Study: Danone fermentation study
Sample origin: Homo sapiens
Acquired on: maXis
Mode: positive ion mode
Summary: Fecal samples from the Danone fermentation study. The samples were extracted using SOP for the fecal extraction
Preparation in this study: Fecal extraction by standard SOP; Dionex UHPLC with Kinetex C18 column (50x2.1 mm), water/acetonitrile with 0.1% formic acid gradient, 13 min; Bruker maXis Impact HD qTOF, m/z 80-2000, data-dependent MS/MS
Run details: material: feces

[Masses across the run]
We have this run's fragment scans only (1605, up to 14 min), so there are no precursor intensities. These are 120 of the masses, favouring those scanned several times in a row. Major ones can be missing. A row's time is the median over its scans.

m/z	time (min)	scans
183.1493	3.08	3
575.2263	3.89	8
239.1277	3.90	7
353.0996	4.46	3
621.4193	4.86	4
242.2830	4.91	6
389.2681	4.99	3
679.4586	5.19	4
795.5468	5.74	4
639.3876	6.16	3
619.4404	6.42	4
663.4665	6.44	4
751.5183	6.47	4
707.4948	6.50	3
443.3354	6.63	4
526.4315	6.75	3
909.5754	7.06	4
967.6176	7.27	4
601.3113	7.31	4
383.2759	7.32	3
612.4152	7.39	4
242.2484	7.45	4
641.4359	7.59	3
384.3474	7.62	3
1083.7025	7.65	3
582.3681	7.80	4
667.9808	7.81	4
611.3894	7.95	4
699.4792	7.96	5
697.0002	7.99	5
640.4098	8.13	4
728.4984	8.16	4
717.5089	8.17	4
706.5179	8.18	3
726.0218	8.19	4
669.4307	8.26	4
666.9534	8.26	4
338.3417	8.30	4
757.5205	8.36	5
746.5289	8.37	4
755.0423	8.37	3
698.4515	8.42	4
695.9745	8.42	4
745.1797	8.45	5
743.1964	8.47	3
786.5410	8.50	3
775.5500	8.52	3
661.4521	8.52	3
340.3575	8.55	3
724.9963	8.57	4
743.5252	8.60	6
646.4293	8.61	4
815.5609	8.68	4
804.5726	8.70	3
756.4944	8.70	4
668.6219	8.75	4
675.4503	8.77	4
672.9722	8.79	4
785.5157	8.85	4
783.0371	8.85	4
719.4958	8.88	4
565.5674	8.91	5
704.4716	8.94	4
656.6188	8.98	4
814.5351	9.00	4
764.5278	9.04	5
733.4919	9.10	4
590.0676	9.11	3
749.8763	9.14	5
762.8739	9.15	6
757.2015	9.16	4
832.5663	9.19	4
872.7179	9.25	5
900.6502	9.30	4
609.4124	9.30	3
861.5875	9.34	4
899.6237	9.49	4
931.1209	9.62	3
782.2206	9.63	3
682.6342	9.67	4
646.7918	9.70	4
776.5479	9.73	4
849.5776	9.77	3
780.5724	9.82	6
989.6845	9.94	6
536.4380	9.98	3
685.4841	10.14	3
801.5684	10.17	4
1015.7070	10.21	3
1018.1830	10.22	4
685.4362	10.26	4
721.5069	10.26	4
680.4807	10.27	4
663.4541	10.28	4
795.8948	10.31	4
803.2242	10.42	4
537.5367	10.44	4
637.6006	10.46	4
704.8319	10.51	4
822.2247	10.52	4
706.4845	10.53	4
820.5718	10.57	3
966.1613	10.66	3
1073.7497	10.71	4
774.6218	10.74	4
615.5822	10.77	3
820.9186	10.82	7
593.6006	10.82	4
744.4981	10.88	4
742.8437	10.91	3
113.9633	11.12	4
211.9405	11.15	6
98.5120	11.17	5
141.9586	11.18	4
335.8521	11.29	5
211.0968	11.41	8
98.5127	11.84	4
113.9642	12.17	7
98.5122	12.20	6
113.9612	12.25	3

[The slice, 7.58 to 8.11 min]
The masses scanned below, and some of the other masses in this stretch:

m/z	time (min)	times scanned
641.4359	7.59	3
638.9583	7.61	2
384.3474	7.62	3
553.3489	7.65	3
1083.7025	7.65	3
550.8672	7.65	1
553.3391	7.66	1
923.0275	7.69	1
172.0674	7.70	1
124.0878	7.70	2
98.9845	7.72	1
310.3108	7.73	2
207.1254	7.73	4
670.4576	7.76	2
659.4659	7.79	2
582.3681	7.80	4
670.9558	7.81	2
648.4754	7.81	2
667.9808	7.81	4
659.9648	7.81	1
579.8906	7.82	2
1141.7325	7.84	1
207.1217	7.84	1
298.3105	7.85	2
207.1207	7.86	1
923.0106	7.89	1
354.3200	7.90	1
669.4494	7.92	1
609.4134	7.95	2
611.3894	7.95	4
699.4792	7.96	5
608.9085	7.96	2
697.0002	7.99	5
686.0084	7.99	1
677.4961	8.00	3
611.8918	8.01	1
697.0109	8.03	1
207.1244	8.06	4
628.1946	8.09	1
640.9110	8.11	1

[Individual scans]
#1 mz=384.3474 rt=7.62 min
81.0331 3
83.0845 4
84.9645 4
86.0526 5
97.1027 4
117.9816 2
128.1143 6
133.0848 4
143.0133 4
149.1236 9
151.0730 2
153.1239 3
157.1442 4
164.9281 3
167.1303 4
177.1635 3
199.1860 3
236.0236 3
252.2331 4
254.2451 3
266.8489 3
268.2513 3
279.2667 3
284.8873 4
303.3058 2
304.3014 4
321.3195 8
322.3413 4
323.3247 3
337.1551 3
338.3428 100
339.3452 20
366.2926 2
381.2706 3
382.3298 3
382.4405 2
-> Ion C23H46NO3+, likely [M+H]+ of C23H45NO3; structure open. Confidence 0.81.
Peaks:
- 338.3428: C22H44NO+ (CH2O2 lost)
Structure candidates for C23H45NO3 [M+H]+, most likely first:
- 2-amino-8-oxotricosanoic acid, CCCCCCCCCCCCCCCC(=O)CCCCCC(N)C(=O)O 0.14
- not listed 0.86

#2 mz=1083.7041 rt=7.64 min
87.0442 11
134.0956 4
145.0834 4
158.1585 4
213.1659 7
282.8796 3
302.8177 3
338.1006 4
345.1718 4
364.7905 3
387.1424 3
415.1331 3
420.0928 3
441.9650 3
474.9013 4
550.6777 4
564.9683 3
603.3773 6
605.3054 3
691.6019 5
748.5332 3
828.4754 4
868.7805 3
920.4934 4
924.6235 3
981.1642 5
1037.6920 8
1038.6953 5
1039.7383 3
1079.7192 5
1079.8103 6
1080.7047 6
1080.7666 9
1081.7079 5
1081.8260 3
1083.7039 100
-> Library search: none. No formula scored well. By mass alone: 134.0956 C9H12N+, 87.0442 C4H7O2+.

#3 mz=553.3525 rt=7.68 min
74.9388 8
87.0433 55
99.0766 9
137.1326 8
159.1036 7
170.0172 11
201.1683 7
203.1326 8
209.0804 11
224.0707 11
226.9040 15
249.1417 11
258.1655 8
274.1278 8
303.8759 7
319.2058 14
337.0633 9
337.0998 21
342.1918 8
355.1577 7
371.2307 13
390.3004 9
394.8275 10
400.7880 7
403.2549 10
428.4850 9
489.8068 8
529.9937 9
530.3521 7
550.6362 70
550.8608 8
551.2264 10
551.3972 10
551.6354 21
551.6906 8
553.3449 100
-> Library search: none. No formula scored well. By mass alone: 137.1326 C10H17+, 87.0433 C4H7O2+.

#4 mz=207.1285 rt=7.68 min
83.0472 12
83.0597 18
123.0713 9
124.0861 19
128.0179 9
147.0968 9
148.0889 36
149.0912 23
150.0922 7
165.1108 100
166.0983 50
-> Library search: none. No formula scored well.

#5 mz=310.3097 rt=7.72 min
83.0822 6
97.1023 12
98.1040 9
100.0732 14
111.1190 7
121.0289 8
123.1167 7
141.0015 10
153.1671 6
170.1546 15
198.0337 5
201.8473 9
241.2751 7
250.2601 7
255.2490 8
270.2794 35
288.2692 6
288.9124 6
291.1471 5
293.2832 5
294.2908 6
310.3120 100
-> Best ion formula, uncertain: C20H40NO+.

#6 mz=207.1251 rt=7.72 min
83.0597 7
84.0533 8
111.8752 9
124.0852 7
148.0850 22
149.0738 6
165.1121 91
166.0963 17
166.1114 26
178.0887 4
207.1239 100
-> The ion is C10H15N4O+. This scan alone may not settle the call.

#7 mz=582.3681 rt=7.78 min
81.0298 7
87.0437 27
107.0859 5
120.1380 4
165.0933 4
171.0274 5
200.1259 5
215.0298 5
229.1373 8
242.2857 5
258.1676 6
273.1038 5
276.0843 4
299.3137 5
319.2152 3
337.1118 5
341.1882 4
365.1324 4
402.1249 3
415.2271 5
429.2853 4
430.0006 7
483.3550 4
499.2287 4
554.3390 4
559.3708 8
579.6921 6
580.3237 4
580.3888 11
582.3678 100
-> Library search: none. No formula scored well. By mass alone: 107.0859 C8H11+, 87.0437 C4H7O2+.

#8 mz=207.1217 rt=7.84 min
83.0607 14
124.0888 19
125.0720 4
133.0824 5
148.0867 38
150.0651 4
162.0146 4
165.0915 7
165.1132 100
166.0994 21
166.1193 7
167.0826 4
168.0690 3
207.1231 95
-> Ion C10H15N4O+, likely [M+H]+ of C10H14N4O; structure open. Confidence 0.81.
Peaks:
- 83.0607: C4H7N2+
- 148.0867: C8H10N3+ (C2H5NO lost)
- 150.0651: C7H8N3O+ (C3H7N lost)
- 165.1132: C8H13N4+ (C2H2O lost)
- 207.1231: precursor

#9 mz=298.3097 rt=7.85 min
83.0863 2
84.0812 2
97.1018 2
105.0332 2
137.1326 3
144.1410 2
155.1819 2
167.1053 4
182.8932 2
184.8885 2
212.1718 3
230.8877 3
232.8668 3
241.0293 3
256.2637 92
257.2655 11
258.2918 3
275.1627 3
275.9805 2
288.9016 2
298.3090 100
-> Ion C19H40NO+, likely [M+H]+ of C19H39NO; structure open. Confidence 0.92. Class: Fatty Acyls. This scan alone may not settle the call.
Peaks:
- 256.2637: C16H34NO+ (C3H6 lost)
- 298.3090: precursor

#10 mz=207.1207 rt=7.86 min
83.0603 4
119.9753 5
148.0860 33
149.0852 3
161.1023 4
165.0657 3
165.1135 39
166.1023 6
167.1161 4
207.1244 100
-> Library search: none. No formula scored well. By mass alone: 83.0603 C4H7N2+.

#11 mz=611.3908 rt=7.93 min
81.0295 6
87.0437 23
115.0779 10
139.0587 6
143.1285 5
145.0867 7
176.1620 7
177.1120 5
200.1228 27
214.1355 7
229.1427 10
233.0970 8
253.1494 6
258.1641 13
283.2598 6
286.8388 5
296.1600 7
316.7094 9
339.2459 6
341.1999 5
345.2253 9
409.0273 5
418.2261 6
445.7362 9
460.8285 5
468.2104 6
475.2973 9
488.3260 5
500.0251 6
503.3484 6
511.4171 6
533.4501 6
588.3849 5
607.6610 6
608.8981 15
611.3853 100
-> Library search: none. No formula scored well. By mass alone: 145.0867 C7H13O3+, 143.1285 C6H15N4+, 87.0437 C4H7O2+.

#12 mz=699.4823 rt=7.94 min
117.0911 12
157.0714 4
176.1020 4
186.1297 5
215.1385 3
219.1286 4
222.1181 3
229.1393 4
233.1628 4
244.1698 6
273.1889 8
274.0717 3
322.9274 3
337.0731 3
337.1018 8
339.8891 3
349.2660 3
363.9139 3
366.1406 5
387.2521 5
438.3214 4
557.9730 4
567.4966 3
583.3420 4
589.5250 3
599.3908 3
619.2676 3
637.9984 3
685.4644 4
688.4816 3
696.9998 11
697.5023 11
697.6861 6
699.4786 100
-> Best ion formula, uncertain: C40H68NaO8+. This ion alone may not settle the call.

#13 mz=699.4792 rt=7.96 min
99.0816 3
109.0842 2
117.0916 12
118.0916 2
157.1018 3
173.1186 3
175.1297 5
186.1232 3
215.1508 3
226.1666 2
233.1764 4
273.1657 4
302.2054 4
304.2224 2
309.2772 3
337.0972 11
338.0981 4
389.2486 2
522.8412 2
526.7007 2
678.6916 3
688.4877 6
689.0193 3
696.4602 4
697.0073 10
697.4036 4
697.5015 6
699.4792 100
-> Best ion formula, uncertain: C40H68NaO8+. This ion alone may not settle the call.

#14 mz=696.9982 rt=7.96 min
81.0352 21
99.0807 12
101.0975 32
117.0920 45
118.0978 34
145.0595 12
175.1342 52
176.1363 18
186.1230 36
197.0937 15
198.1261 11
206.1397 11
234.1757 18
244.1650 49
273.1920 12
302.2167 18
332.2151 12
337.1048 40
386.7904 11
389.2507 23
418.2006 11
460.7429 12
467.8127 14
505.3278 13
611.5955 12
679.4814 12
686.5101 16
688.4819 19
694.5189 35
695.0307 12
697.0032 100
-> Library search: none. No formula scored well. By mass alone: 118.0978 C4H12N3O+, 99.0807 C6H11O+.

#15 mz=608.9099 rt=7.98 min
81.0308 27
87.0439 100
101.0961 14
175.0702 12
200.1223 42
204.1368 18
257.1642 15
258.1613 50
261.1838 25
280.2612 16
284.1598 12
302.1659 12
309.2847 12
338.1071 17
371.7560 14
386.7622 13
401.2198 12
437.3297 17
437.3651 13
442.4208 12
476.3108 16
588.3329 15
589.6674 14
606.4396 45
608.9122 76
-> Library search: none. No formula scored well. By mass alone: 101.0961 C6H13O+, 87.0439 C4H7O2+.

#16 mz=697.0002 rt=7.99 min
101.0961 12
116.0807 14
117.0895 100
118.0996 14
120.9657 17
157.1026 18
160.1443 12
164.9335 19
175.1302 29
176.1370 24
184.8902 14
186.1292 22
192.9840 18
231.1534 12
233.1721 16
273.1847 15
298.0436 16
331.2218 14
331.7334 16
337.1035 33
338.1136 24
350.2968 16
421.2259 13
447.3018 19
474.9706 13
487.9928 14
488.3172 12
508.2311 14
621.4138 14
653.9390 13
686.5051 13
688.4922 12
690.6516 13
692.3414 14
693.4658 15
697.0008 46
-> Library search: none. No formula scored well. By mass alone: 160.1443 C7H18N3O+, 101.0961 C6H13O+.

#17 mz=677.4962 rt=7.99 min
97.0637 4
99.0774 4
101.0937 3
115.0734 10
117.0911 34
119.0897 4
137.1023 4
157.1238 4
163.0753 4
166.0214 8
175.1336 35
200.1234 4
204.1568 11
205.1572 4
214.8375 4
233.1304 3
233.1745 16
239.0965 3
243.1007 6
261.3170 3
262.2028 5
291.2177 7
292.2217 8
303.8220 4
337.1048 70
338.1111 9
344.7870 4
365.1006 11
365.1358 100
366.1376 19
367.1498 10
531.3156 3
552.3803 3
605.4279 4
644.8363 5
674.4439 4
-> Best ion formula, uncertain: C40H69O8+. This scan alone may not settle the call.

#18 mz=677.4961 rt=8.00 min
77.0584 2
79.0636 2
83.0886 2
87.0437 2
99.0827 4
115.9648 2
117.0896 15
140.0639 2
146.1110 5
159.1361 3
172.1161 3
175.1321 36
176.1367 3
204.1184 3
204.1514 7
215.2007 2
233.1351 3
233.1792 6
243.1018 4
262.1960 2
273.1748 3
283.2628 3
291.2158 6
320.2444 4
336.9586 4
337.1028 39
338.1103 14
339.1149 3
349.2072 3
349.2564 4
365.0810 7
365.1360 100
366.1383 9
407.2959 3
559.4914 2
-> Best ion formula, uncertain: C40H69O8+. This scan alone may not settle the call.

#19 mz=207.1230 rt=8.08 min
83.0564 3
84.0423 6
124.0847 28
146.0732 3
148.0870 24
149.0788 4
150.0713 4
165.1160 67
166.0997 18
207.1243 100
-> Best ion formula, uncertain: C10H15N4O+. This scan alone may not settle the call.

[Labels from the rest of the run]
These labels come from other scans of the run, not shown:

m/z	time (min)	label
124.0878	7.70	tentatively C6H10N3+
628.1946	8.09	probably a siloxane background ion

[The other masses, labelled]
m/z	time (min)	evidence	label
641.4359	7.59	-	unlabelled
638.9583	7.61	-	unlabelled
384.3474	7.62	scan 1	probably C23H45NO3 [M+H]+
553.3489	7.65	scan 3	unlabelled
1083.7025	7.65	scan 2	unlabelled
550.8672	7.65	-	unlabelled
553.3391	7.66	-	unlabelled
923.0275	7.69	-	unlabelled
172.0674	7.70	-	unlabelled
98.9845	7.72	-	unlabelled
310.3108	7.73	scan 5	tentatively C20H40NO+
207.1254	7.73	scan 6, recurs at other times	probably C10H15N4O+ (perhaps background, or a peak's tail)
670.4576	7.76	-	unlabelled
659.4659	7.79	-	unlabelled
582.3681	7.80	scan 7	unlabelled
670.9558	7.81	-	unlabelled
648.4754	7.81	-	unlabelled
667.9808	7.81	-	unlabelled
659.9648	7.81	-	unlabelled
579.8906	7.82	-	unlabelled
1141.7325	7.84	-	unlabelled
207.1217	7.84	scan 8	probably C10H14N4O [M+H]+
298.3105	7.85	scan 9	probably C19H39NO [M+H]+
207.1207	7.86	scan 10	unlabelled
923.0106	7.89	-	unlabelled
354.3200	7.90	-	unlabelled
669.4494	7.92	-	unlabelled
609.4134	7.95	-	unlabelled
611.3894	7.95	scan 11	unlabelled
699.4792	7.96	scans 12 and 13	tentatively C40H68NaO8+
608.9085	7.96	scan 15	unlabelled
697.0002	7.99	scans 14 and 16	unlabelled
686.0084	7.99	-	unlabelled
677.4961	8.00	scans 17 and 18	tentatively C40H69O8+
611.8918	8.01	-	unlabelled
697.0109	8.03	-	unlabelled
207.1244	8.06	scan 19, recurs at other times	tentatively C10H15N4O+ (perhaps background, or a peak's tail)
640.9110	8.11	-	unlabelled